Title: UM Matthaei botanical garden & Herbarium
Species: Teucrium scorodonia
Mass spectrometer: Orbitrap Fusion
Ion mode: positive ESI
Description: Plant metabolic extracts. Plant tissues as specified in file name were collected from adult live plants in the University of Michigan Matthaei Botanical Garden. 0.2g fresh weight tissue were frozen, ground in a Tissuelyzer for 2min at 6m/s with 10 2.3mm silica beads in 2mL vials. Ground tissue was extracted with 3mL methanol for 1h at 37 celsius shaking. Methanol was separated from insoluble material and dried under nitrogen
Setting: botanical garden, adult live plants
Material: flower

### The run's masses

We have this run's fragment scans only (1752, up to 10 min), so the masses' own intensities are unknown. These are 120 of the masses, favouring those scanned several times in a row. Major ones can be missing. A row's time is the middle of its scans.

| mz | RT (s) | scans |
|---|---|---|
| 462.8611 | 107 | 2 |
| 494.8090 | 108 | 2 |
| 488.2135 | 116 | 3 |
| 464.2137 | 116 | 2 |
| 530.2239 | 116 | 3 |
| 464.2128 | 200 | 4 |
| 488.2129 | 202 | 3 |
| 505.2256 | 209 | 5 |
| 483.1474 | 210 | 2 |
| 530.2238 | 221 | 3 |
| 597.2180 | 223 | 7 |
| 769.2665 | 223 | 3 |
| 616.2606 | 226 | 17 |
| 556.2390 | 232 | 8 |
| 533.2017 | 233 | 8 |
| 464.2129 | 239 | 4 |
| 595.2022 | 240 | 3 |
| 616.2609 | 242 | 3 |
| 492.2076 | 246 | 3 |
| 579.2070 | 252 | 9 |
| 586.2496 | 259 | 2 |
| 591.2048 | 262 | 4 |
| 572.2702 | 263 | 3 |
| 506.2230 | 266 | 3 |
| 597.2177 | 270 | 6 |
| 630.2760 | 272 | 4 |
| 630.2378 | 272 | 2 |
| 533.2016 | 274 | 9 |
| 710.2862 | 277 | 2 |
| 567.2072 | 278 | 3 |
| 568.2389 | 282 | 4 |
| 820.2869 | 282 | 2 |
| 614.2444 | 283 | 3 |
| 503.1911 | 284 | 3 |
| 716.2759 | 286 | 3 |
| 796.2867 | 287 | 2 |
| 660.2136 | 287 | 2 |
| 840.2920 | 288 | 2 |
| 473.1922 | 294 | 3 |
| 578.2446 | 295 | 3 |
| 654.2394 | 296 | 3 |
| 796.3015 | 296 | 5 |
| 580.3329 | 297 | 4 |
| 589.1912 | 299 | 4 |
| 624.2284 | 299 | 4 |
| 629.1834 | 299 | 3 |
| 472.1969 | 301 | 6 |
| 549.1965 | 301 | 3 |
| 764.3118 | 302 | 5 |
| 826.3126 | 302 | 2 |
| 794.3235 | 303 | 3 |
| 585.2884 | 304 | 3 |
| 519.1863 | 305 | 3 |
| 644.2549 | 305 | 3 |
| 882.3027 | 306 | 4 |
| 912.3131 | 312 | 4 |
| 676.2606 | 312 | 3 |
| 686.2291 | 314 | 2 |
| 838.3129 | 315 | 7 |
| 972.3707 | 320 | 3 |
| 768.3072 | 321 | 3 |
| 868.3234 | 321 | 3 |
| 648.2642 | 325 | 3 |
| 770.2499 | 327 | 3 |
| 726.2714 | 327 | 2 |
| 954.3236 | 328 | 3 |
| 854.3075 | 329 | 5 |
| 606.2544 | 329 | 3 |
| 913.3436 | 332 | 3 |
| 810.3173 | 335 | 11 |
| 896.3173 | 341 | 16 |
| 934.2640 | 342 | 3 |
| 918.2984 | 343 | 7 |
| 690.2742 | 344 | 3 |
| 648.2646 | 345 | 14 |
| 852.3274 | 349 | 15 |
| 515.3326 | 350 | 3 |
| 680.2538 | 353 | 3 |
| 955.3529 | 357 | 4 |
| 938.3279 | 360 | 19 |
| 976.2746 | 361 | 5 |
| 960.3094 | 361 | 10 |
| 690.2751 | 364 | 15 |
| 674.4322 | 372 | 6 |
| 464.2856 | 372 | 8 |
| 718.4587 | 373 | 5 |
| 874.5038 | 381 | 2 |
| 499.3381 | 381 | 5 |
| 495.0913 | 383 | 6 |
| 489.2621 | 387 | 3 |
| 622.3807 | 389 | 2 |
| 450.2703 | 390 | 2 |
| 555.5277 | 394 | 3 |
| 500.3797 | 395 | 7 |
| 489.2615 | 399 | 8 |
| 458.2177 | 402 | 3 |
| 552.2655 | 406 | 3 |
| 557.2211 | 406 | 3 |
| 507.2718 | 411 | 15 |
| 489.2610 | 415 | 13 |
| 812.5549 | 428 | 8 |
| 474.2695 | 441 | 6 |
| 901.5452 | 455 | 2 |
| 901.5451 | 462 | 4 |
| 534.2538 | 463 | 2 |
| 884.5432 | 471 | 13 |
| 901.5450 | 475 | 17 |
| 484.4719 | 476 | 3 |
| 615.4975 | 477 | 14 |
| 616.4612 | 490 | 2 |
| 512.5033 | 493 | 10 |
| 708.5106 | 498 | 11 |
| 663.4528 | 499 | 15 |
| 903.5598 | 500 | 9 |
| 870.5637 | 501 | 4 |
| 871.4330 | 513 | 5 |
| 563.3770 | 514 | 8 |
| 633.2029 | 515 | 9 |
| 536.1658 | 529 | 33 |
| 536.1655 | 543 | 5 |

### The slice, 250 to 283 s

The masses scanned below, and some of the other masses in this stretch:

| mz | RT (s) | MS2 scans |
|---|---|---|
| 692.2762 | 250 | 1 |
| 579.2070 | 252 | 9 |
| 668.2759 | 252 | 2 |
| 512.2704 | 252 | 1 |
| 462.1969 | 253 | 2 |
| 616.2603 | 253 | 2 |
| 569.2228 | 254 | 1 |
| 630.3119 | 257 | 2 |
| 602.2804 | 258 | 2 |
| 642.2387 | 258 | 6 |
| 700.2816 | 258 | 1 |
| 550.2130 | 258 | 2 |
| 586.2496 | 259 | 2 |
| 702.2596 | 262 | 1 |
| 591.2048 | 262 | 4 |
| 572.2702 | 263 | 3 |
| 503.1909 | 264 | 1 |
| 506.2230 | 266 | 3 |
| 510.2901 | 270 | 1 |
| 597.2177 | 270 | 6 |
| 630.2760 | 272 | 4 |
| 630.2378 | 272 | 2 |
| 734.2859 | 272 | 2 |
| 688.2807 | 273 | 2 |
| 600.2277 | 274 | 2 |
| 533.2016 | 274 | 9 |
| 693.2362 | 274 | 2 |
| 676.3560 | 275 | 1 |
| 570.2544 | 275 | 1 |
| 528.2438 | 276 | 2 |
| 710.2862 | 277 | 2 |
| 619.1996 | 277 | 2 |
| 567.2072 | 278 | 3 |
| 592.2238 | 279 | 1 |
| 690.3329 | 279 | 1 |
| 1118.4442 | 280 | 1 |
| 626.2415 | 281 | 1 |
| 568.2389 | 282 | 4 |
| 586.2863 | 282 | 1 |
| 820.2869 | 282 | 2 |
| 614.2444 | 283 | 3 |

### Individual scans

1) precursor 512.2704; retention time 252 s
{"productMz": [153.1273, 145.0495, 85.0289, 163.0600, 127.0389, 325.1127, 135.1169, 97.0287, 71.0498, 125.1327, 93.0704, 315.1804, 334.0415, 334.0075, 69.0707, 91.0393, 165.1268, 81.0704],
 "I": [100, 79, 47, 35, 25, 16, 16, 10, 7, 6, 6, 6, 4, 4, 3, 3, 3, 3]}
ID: C22H42NO12+; most likely C22H38O12 as [M+NH4]+. No structure assigned. (p = 0.97).
Peaks: 325.1127: C12H21O10+ | 315.1804: C16H27O6+ | 163.0600: C6H11O5+ | 153.1273: C10H17O+ | 145.0495: C6H9O4+ | 135.1169: C10H15+ | 127.0389: C6H7O3+ | 125.1327: C9H17+ | 97.0287: C5H5O2+ | 93.0704: C7H9+ | 85.0289: C4H5O2+ | 71.0498: C4H7O+

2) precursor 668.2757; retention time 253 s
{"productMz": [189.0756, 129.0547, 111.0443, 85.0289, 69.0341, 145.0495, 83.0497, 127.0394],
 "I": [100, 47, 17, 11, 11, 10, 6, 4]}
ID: C28H46NO17+; most likely C28H42O17 as [M+NH4]+. No structure assigned. (p = 0.99).
Peaks: 189.0756: C8H13O5+ | 145.0495: C6H9O4+ | 129.0547: C6H9O3+ | 111.0443: C6H7O2+ | 85.0289: C4H5O2+ | 83.0497: C5H7O+ | 69.0341: C4H5O+

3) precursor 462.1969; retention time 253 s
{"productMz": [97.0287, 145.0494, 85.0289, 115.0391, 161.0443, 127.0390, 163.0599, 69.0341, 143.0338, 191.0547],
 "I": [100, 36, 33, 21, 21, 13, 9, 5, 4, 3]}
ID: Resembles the [M+NH4]+ spectrum of Phenylethanol + Hex-Pen (OCC1(O)COC(OCC2OC(OCCc3ccccc3)C(O)C(O)C2O)C1O, m/z 434.2021); the precursor differs by +CO. Formula C20H28O11, [M+NH4]+. Treat the relationship as a lead only.
Peaks: 191.0547: C7H11O6+ | 163.0599: C6H11O5+ | 161.0443: C6H9O5+ | 145.0494: C6H9O4+ | 143.0338: C6H7O4+ | 127.0390: C6H7O3+ | 115.0391: C5H7O3+ | 97.0287: C5H5O2+ | 85.0289: C4H5O2+

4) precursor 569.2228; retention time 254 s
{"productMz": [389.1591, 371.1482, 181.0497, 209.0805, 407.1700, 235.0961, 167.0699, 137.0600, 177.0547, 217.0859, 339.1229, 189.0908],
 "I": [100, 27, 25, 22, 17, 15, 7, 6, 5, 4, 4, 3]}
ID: C27H37O13+; most likely C27H36O13 as [M+H]+. No structure assigned. (p = 0.99).
Peaks: 407.1700: C21H27O8+ | 389.1591: C21H25O7+ | 371.1482: C21H23O6+ | 235.0961: C13H15O4+ | 217.0859: C13H13O3+ | 209.0805: C11H13O4+ | 181.0497: C9H9O4+ | 177.0547: C10H9O3+ | 167.0699: C9H11O3+ | 137.0600: C8H9O2+

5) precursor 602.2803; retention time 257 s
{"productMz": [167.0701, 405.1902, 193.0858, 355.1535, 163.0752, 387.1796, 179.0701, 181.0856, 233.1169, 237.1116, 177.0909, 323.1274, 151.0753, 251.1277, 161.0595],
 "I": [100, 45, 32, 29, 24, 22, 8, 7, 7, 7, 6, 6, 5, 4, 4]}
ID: Tentatively COc1cc(CC(CO)C(COC2OC(CO)C(O)C(O)C2O)Cc2cc(OC)c(O)c(OC)c2)cc(OC)c1O or a related isomer (C28H40O13, [M+NH4]+). (p = 0.51).
Candidates for C28H40O13 [M+NH4]+, with the chance of each: COc1cc(CC(CO)C(COC2OC(CO)C(O)C(O)C2O)Cc2cc(OC)c(O)c(OC)c2)cc(OC)c1O, p=23% | COCC(Cc1cc(OC)c(O)c(OC)c1)C(COC1OC(CO)C(O)C(O)C1O)Cc1cc(O)c(O)c(OC)c1, p=4% | COc1cc(CC(CO)C(CO)Cc2cc(OC)c(OC3OC(CO)C(O)C(O)C3O)c(OC)c2)cc(OC)c1O, p=3% | other, p=70%
Peaks: 405.1902: C22H29O7+ | 323.1274: C20H19O4+ | 251.1277: C14H19O4+ | 237.1116: C13H17O4+ | 233.1169: C14H17O3+ | 193.0858: C11H13O3+ | 181.0856: C10H13O3+ | 179.0701: C10H11O3+ | 177.0909: C11H13O2+ | 167.0701: C9H11O3+ | 163.0752: C10H11O2+ | 151.0753: C9H11O2+

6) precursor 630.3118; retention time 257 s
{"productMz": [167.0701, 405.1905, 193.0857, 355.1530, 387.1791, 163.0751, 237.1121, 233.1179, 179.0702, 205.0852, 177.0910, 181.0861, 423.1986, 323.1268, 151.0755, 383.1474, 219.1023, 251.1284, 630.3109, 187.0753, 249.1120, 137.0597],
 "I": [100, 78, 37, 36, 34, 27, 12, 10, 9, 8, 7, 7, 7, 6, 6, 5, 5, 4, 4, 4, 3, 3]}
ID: C30H48NO13+; most likely C30H44O13 as [M+NH4]+. No structure assigned. (p = 0.97).
Peaks: 630.3109: precursor | 405.1905: C22H29O7+ | 323.1268: C20H19O4+ | 251.1284: C14H19O4+ | 237.1121: C13H17O4+ | 233.1179: C14H17O3+ | 219.1023: C13H15O3+ | 205.0852: C12H13O3+ | 193.0857: C11H13O3+ | 187.0753: C12H11O2+ | 181.0861: C10H13O3+ | 179.0702: C10H11O3+ | 177.0910: C11H13O2+ | 167.0701: C9H11O3+ | 163.0751: C10H11O2+ | 151.0755: C9H11O2+

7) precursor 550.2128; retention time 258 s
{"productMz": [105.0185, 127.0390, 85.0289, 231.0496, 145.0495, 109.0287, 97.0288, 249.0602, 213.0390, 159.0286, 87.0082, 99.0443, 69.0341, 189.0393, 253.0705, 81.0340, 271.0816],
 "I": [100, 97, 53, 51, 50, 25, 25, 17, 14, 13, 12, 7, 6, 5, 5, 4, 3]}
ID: C23H36NO14+; most likely C23H32O14 as [M+NH4]+. No structure assigned. (p = 0.98).
Peaks: 253.0705: C12H13O6+ | 249.0602: C9H13O8+ | 231.0496: C9H11O7+ | 213.0390: C9H9O6+ | 189.0393: C7H9O6+ | 159.0286: C6H7O5+ | 145.0495: C6H9O4+ | 127.0390: C6H7O3+ | 109.0287: C6H5O2+ | 105.0185: C3H5O4+ | 99.0443: C5H7O2+ | 97.0288: C5H5O2+ | 87.0082: C3H3O3+ | 85.0289: C4H5O2+ | 69.0341: C4H5O+

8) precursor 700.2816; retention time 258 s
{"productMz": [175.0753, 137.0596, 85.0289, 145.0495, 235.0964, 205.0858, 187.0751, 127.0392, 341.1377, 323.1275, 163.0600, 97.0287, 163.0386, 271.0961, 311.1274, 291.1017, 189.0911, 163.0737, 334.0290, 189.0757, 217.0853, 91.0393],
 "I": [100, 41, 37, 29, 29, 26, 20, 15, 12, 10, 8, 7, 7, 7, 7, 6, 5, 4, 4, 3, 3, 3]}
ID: C32H42O16, [M+NH4]+: Pinoresinol diglucoside or an isomer (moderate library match). COc1cc(C2OCC3C(c4ccc(OC5OC(CO)C(O)C(O)C5O)c(OC)c4)OCC23)ccc1OC1OC(CO)C(O)C(O)C1O.
Peaks: 341.1377: C20H21O5+ | 323.1275: C20H19O4+ | 311.1274: C19H19O4+ | 291.1017: C19H15O3+ | 271.0961: C16H15O4+ | 235.0964: C13H15O4+ | 217.0853: C13H13O3+ | 205.0858: C12H13O3+ | 189.0911: C12H13O2+ | 187.0751: C12H11O2+ | 175.0753: C11H11O2+ | 137.0596: C8H9O2+ | 85.0289: C4H5O2+

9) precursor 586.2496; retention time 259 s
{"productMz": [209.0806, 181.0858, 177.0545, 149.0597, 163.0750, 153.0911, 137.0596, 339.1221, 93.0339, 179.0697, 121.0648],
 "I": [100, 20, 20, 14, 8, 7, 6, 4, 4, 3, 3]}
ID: Tentatively Citrusin B, COc1cc(C(O)C(CO)Oc2c(OC)cc(C=CCO)cc2OC)ccc1OC1OC(CO)C(O)C(O)C1O or a related isomer (C27H36O13, [M+NH4]+). (p = 0.52).
Candidates for C27H36O13 [M+NH4]+, with the chance of each: Citrusin B, COc1cc(C(O)C(CO)Oc2c(OC)cc(C=CCO)cc2OC)ccc1OC1OC(CO)C(O)C(O)C1O, p=30% | Guaiacylglycerol beta-sinapyl ether 7-O-glucoside, COc1cc(C(OC2OC(CO)C(O)C(O)C2O)C(CO)Oc2c(OC)cc(C=CCO)cc2OC)ccc1O, p=11% | COc1cc(C(O)C(CO)Oc2c(OC)cc(C=CCOC3OC(CO)C(O)C(O)C3O)cc2OC)ccc1O, p=3% | other, p=56%
Peaks: 209.0806: C11H13O4+ | 181.0858: C10H13O3+ | 177.0545: C10H9O3+ | 163.0750: C10H11O2+ | 153.0911: C9H13O2+ | 149.0597: C9H9O2+ | 137.0596: C8H9O2+ | 93.0339: C6H5O+

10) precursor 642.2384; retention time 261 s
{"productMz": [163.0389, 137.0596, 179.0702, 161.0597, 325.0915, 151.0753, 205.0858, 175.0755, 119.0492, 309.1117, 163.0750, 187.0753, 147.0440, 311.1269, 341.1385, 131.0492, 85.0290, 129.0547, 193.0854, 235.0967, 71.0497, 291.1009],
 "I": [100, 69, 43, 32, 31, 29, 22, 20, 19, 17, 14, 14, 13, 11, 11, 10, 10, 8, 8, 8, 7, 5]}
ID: Level 3: related to the [M+NH4]+ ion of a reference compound, COc1ccc(C(OC2OC(CO)C(O)C(O)C2O)C(CO)Oc2ccc(C=CCO)cc2OC)cc1O, with +C3H2O3 (+86.0004 Da). So [M+NH4]+ of C29H36O15. The formula is firmer than the structure.
Peaks: 341.1385: C20H21O5+ | 311.1269: C19H19O4+ | 309.1117: C19H17O4+ | 291.1009: C19H15O3+ | 235.0967: C13H15O4+ | 205.0858: C12H13O3+ | 193.0854: C11H13O3+ | 187.0753: C12H11O2+ | 179.0702: C10H11O3+ | 175.0755: C11H11O2+ | 163.0750: C10H11O2+ | 163.0389: C9H7O3+ | 161.0597: C10H9O2+ | 151.0753: C9H11O2+ | 147.0440: C9H7O2+ | 137.0596: C8H9O2+ | 131.0492: C9H7O+ | 119.0492: C8H7O+ | 85.0290: C4H5O2+

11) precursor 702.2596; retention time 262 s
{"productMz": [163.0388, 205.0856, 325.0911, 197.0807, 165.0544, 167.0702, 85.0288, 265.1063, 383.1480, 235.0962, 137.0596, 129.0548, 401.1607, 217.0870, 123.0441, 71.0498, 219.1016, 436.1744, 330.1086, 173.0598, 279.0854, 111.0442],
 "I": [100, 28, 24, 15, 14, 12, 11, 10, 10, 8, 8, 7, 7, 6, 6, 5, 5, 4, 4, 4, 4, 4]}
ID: C31H44NO17+; most likely C31H40O17 as [M+NH4]+. No structure assigned. (p = 0.92).
Peaks: 401.1607: C22H25O7+ | 383.1480: C22H23O6+ | 325.0911: C15H17O8+ | 265.1063: C14H17O5+ | 235.0962: C13H15O4+ | 219.1016: C13H15O3+ | 217.0870: C13H13O3+ | 205.0856: C12H13O3+ | 197.0807: C10H13O4+ | 167.0702: C9H11O3+ | 165.0544: C9H9O3+ | 163.0388: C9H7O3+ | 137.0596: C8H9O2+ | 129.0548: C6H9O3+ | 123.0441: C7H7O2+ | 85.0288: C4H5O2+ | 71.0498: C4H7O+

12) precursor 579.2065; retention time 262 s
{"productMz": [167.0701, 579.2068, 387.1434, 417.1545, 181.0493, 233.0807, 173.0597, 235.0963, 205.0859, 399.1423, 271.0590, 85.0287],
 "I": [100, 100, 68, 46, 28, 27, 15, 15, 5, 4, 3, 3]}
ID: The ion is C28H35O13+. (p = 1.00).
Candidates for C28H36O14 [M+H-H2O]+, with the chance of each: COc1cc(C2OCC3(OC4OC(CO)C(O)C(O)C4O)C(c4cc(OC)c(O)c(OC)c4)OCC23)cc(OC)c1O, p=15% | other, p=85%
Peaks: 579.2068: precursor | 417.1545: C22H25O8+ | 387.1434: C21H23O7+ | 235.0963: C13H15O4+ | 233.0807: C13H13O4+ | 205.0859: C12H13O3+ | 181.0493: C9H9O4+ | 173.0597: C11H9O2+ | 167.0701: C9H11O3+

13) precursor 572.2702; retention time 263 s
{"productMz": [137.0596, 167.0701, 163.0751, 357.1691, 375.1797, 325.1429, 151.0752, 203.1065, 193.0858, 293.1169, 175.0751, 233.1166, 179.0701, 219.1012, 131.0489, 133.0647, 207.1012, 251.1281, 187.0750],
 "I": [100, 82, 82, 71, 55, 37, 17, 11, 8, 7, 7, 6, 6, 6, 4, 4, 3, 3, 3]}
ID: C27H42NO12+; most likely C27H38O12 as [M+NH4]+. No structure assigned. (p = 1.00). Class: Lignan glycosides.
Candidates for C27H38O12 [M+NH4]+, with the chance of each: COc1cc(CC(COC2OC(CO)C(O)C(O)C2O)C(CO)Cc2cc(OC)c(O)c(OC)c2)ccc1O (in silico), p=11% | COc1cc(CC(CO)C(COC2OC(CO)C(O)C(O)C2O)Cc2cc(OC)c(O)c(OC)c2)ccc1O (in silico), p=6% | other, p=83%
Peaks: 375.1797: C21H27O6+ | 293.1169: C19H17O3+ | 233.1166: C14H17O3+ | 219.1012: C13H15O3+ | 203.1065: C13H15O2+ | 193.0858: C11H13O3+ | 179.0701: C10H11O3+ | 175.0751: C11H11O2+ | 167.0701: C9H11O3+ | 163.0751: C10H11O2+ | 151.0752: C9H11O2+ | 137.0596: C8H9O2+ | 133.0647: C9H9O+ | 131.0489: C9H7O+

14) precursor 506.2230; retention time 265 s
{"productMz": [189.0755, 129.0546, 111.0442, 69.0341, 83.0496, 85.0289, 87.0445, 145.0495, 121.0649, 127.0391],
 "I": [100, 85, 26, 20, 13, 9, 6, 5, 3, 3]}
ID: C22H36NO12+; most likely C22H32O12 as [M+NH4]+. No structure assigned. (p = 0.99).
Peaks: 189.0755: C8H13O5+ | 145.0495: C6H9O4+ | 129.0546: C6H9O3+ | 111.0442: C6H7O2+ | 87.0445: C4H7O2+ | 85.0289: C4H5O2+ | 83.0496: C5H7O+ | 69.0341: C4H5O+

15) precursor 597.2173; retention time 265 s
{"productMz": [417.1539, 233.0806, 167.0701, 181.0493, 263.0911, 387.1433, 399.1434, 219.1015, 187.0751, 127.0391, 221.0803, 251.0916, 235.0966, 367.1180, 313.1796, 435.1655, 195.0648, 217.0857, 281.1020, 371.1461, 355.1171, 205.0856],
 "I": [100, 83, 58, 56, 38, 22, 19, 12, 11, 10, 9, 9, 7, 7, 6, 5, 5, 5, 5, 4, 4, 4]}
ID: Tentatively COc1cc(C(=O)C2COC(c3cc(OC)c(OC4OC(CO)C(O)C(O)C4O)c(OC)c3)C2CO)cc(OC)c1O or a related isomer (C28H36O14, [M+H]+). (p = 0.52). Class: Lignan glycosides.
Peaks: 435.1655: C22H27O9+ | 417.1539: C22H25O8+ | 399.1434: C22H23O7+ | 387.1433: C21H23O7+ | 355.1171: C20H19O6+ | 313.1796: C20H25O3+ | 281.1020: C14H17O6+ | 263.0911: C14H15O5+ | 251.0916: C13H15O5+ | 235.0966: C13H15O4+ | 233.0806: C13H13O4+ | 221.0803: C12H13O4+ | 219.1015: C13H15O3+ | 217.0857: C13H13O3+ | 195.0648: C10H11O4+ | 187.0751: C12H11O2+ | 181.0493: C9H9O4+ | 167.0701: C9H11O3+ | 127.0391: C6H7O3+

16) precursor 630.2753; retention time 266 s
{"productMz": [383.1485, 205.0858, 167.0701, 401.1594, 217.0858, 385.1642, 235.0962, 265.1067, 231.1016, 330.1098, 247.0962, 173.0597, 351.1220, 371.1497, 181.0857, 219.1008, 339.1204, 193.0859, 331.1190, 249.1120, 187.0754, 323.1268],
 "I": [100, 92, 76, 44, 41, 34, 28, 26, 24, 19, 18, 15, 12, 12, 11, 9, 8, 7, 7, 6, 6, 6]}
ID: The ion is C29H44NO14+. (p = 0.99).
Peaks: 331.1190: C18H19O6+ | 330.1098: C18H18O6+• | 323.1268: C20H19O4+ | 265.1067: C14H17O5+ | 249.1120: C14H17O4+ | 247.0962: C14H15O4+ | 235.0962: C13H15O4+ | 231.1016: C14H15O3+ | 219.1008: C13H15O3+ | 217.0858: C13H13O3+ | 205.0858: C12H13O3+ | 193.0859: C11H13O3+ | 187.0754: C12H11O2+ | 181.0857: C10H13O3+ | 173.0597: C11H9O2+ | 167.0701: C9H11O3+

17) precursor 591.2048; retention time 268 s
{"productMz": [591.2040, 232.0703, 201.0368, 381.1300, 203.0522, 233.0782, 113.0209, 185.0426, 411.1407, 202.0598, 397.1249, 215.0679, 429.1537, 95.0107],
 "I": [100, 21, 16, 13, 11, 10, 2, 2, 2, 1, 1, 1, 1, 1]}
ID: Appears at about the same time as scan 9, and the two masses fit one molecule, C27H36O13, as [M+NH4]+ there and [M+Na]+ here. So this ion is probably C27H36NaO13+.
Candidates for C27H36O13 [M+Na]+, with the chance of each: Guaiacylglycerol beta-sinapyl ether 7-O-glucoside, COc1cc(C(OC2OC(CO)C(O)C(O)C2O)C(CO)Oc2c(OC)cc(C=CCO)cc2OC)ccc1O, p=46% | COc1cc(C=CCO)ccc1OC(CO)C(OC1OC(CO)C(O)C(O)C1O)c1cc(OC)c(O)c(OC)c1, p=13% | Citrusin B, COc1cc(C(O)C(CO)Oc2c(OC)cc(C=CCO)cc2OC)ccc1OC1OC(CO)C(O)C(O)C1O, p=6% | other, p=35%
Peaks: 591.2040: precursor | 411.1407: C21H24NaO7+ | 381.1300: C20H22NaO6+ | 233.0782: C11H14NaO4+ | 232.0703: C11H13NaO4+• | 203.0522: C6H12NaO6+ | 201.0368: C6H10NaO6+ | 185.0426: C6H10NaO5+ | 113.0209: C3H6NaO3+

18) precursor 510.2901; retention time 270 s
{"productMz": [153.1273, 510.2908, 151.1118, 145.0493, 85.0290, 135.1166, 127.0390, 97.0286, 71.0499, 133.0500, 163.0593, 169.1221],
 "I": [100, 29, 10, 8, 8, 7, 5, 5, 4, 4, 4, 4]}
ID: Best ion formula, uncertain: C23H44NO11+. (p = 0.61).
Peaks: 510.2908: precursor | 153.1273: C10H17O+ | 151.1118: C10H15O+ | 145.0493: C6H9O4+ | 135.1166: C10H15+ | 127.0390: C6H7O3+ | 97.0286: C5H5O2+ | 85.0290: C4H5O2+ | 71.0499: C4H7O+

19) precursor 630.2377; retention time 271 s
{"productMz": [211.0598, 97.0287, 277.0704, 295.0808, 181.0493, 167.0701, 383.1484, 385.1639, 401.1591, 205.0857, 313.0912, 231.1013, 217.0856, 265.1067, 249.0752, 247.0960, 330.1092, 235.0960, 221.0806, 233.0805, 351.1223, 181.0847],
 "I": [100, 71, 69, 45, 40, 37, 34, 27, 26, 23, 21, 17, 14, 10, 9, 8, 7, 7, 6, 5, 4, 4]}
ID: C28H40NO15+; most likely C28H36O15 as [M+NH4]+. No structure assigned. (p = 0.94). Class: Tannins.
Candidates for C28H36O15 [M+NH4]+, with the chance of each: COc1cc(C(=O)OCC2(O)COC(OC3C(OCCc4ccc(O)cc4)OC(CO)C(O)C3O)C2O)cc(OC)c1O, p=24% | Eryciboside h, COc1cc(C(=O)OCC2(O)COC(OCC3OC(OCCc4ccc(O)cc4)C(O)C(O)C3O)C2O)cc(OC)c1O, p=19% | other, p=57%
Peaks: 401.1591: C22H25O7+ | 385.1639: C22H25O6+ | 313.0912: C14H17O8+ | 295.0808: C14H15O7+ | 277.0704: C14H13O6+ | 265.1067: C14H17O5+ | 249.0752: C13H13O5+ | 247.0960: C14H15O4+ | 235.0960: C13H15O4+ | 233.0805: C13H13O4+ | 231.1013: C14H15O3+ | 221.0806: C12H13O4+ | 217.0856: C13H13O3+ | 211.0598: C10H11O5+ | 205.0857: C12H13O3+ | 181.0493: C9H9O4+ | 167.0701: C9H11O3+ | 97.0287: C5H5O2+

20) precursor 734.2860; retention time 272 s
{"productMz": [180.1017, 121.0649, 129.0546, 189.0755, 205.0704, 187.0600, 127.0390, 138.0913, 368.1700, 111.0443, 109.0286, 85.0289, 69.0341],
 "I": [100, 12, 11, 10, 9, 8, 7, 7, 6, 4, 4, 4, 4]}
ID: Level 4: C32H48NO18+.
Peaks: 368.1700: C18H26NO7+ | 205.0704: C8H13O6+ | 189.0755: C8H13O5+ | 187.0600: C8H11O5+ | 180.1017: C10H14NO2+ | 129.0546: C6H9O3+ | 127.0390: C6H7O3+ | 121.0649: C8H9O+ | 111.0443: C6H7O2+ | 109.0286: C6H5O2+ | 85.0289: C4H5O2+

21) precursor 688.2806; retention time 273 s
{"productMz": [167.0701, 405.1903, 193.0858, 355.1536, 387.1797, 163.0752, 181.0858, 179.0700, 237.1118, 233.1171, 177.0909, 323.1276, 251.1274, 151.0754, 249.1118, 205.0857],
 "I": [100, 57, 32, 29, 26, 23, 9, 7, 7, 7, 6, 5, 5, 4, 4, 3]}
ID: C31H46NO16+; most likely C31H42O16 as [M+NH4]+. No structure assigned. (p = 0.98). Class: Lignan glycosides.
Peaks: 405.1903: C22H29O7+ | 387.1797: C22H27O6+ | 355.1536: C21H23O5+ | 323.1276: C20H19O4+ | 251.1274: C14H19O4+ | 249.1118: C14H17O4+ | 237.1118: C13H17O4+ | 233.1171: C14H17O3+ | 193.0858: C11H13O3+ | 181.0858: C10H13O3+ | 179.0700: C10H11O3+ | 177.0909: C11H13O2+ | 167.0701: C9H11O3+ | 163.0752: C10H11O2+ | 151.0754: C9H11O2+

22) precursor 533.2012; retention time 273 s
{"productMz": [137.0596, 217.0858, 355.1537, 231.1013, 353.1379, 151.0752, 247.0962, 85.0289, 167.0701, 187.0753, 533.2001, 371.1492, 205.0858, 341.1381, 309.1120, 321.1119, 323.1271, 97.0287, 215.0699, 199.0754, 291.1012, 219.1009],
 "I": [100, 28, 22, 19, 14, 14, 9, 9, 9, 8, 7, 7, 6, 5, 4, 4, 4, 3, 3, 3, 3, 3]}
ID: The ion is C27H33O11+. (p = 0.99).
Peaks: 533.2001: precursor | 371.1492: C21H23O6+ | 355.1537: C21H23O5+ | 353.1379: C21H21O5+ | 341.1381: C20H21O5+ | 247.0962: C14H15O4+ | 231.1013: C14H15O3+ | 217.0858: C13H13O3+ | 205.0858: C12H13O3+ | 187.0753: C12H11O2+ | 167.0701: C9H11O3+ | 151.0752: C9H11O2+ | 137.0596: C8H9O2+ | 85.0289: C4H5O2+

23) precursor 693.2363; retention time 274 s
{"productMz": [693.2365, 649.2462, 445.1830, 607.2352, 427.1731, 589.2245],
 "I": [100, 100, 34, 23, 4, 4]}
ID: Comes out with scan 21, and together they fit one molecule, C31H42O16, as [M+NH4]+ there and [M+Na]+ here. So this ion is probably C31H42NaO16+.
Peaks: 693.2365: precursor | 649.2462: C30H42NaO14+ | 607.2352: C28H40NaO13+ | 445.1830: C22H30NaO8+

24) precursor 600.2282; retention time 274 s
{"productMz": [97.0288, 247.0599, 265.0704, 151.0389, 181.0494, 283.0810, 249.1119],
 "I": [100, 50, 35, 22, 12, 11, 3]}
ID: Tentatively COc1cc(C(=O)OCC2(O)COC(OC3C(OCCc4ccc(O)cc4)OC(CO)C(O)C3O)C2O)ccc1O or a related isomer (C27H34O14, [M+NH4]+). (p = 0.52).
Candidates for C27H34O14 [M+NH4]+, with the chance of each: COc1cc(C(=O)OCC2(O)COC(OC3C(OCCc4ccc(O)cc4)OC(CO)C(O)C3O)C2O)ccc1O, p=34% | COc1cc(C(=O)OCC2(O)COC(OCC3OC(OCCc4ccc(O)cc4)C(O)C(O)C3O)C2O)ccc1O (in silico), p=6% | other, p=60%
Peaks: 283.0810: C13H15O7+ | 265.0704: C13H13O6+ | 247.0599: C13H11O5+ | 181.0494: C9H9O4+ | 151.0389: C8H7O3+ | 97.0288: C5H5O2+

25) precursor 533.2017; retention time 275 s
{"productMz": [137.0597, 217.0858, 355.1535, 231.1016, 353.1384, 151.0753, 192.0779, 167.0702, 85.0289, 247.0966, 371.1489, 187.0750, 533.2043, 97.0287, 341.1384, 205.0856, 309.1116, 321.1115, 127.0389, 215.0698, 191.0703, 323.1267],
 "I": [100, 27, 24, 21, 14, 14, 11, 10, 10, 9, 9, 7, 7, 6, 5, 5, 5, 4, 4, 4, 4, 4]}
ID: The ion is C27H33O11+. (p = 0.99).
Peaks: 533.2043: precursor | 371.1489: C21H23O6+ | 355.1535: C21H23O5+ | 353.1384: C21H21O5+ | 341.1384: C20H21O5+ | 309.1116: C19H17O4+ | 247.0966: C14H15O4+ | 231.1016: C14H15O3+ | 217.0858: C13H13O3+ | 205.0856: C12H13O3+ | 192.0779: C11H12O3+• | 187.0750: C12H11O2+ | 167.0702: C9H11O3+ | 151.0753: C9H11O2+ | 137.0597: C8H9O2+ | 97.0287: C5H5O2+ | 85.0289: C4H5O2+

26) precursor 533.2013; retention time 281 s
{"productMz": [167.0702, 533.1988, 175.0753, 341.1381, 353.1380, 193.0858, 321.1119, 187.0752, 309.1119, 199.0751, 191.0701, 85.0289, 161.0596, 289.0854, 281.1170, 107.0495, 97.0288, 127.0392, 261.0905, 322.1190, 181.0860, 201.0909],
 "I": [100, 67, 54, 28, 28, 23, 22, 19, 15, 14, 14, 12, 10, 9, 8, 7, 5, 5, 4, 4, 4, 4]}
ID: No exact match. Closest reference: Dehydrodiconiferyl alcohol 4-O-beta-D-glucopyranoside, COc1cc(C2Oc3c(OC)cc(C=CCO)cc3C2CO)ccc1OC1OC(CO)C(O)C(O)C1O ([M+H-H2O]+ 503.1912), shifted by +30.0106 (+CH2O). Ion formula C27H33O11+. The formula is firmer than the structure.
Peaks: 533.1988: precursor | 353.1380: C21H21O5+ | 341.1381: C20H21O5+ | 321.1119: C20H17O4+ | 309.1119: C19H17O4+ | 289.0854: C19H13O3+ | 281.1170: C18H17O3+ | 261.0905: C18H13O2+ | 199.0751: C13H11O2+ | 191.0701: C11H11O3+ | 187.0752: C12H11O2+ | 175.0753: C11H11O2+ | 167.0702: C9H11O3+ | 161.0596: C10H9O2+ | 85.0289: C4H5O2+

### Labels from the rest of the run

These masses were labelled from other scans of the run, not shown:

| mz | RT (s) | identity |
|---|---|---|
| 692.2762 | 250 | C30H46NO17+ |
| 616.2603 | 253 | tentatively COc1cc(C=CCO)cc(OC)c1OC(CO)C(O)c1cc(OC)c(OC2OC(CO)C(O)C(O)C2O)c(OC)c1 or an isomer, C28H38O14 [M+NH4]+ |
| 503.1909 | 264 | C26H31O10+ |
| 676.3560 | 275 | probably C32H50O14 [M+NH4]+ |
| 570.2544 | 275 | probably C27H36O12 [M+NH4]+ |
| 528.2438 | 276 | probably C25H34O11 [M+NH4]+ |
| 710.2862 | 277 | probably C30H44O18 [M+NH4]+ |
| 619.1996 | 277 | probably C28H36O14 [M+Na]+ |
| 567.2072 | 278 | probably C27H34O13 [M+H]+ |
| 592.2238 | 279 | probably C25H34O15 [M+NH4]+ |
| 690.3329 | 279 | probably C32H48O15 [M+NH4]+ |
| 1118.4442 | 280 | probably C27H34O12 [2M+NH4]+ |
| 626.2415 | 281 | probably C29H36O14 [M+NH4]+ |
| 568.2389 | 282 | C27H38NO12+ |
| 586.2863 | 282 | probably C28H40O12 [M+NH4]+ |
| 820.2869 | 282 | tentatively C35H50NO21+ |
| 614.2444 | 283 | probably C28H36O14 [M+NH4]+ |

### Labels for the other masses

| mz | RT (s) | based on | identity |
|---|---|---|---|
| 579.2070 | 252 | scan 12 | C28H35O13+ |
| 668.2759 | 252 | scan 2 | probably C28H42O17 [M+NH4]+ |
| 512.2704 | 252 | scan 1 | probably C22H38O12 [M+NH4]+ |
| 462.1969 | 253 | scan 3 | probably C20H28O11 [M+NH4]+ |
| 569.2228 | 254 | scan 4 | probably C27H36O13 [M+H]+ |
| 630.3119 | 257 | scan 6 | probably C30H44O13 [M+NH4]+ |
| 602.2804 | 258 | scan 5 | tentatively COc1cc(CC(CO)C(COC2OC(CO)C(O)C(O)C2O)Cc2cc(OC)c(O)c(OC)c2)cc(OC)c1O or an isomer, C28H40O13 [M+NH4]+ |
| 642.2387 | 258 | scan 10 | probably C29H36O15 [M+NH4]+ |
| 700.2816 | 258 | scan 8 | tentatively Pinoresinol diglucoside or an isomer, C32H42O16 [M+NH4]+ |
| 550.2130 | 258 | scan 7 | probably C23H32O14 [M+NH4]+ |
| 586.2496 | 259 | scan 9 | tentatively Citrusin B or an isomer, C27H36O13 [M+NH4]+ |
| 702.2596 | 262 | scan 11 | probably C31H40O17 [M+NH4]+ |
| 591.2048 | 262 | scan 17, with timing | probably [M+Na]+ of the molecule that gives 586.2496 (tentatively Citrusin B or an isomer) |
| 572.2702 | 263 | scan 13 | probably C27H38O12 [M+NH4]+ |
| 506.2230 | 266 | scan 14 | probably C22H32O12 [M+NH4]+ |
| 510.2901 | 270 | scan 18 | tentatively C23H44NO11+ |
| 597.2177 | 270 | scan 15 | tentatively COc1cc(C(=O)C2COC(c3cc(OC)c(OC4OC(CO)C(O)C(O)C4O)c(OC)c3)C2CO)cc(OC)c1O or an isomer, C28H36O14 [M+H]+ |
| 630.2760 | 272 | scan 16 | C29H44NO14+ |
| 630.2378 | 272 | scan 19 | probably C28H36O15 [M+NH4]+ |
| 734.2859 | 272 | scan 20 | C32H48NO18+ |
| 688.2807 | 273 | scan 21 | probably C31H42O16 [M+NH4]+ |
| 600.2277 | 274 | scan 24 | tentatively COc1cc(C(=O)OCC2(O)COC(OC3C(OCCc4ccc(O)cc4)OC(CO)C(O)C3O)C2O)ccc1O or an isomer, C27H34O14 [M+NH4]+ |
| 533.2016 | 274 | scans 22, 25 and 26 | C27H33O11+ |
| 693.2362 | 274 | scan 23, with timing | probably [M+Na]+ of the molecule that gives 688.2807 (C31H42O16) |

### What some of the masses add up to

- At 259 s, 2 masses probably come from one molecule, tentatively Citrusin B or an isomer (C27H36O13): 586.2496 [M+NH4]+ and 591.2048 [M+Na]+.
- At 273 s, 2 masses probably come from one molecule, C31H42O16: 688.2807 [M+NH4]+ and 693.2362 [M+Na]+.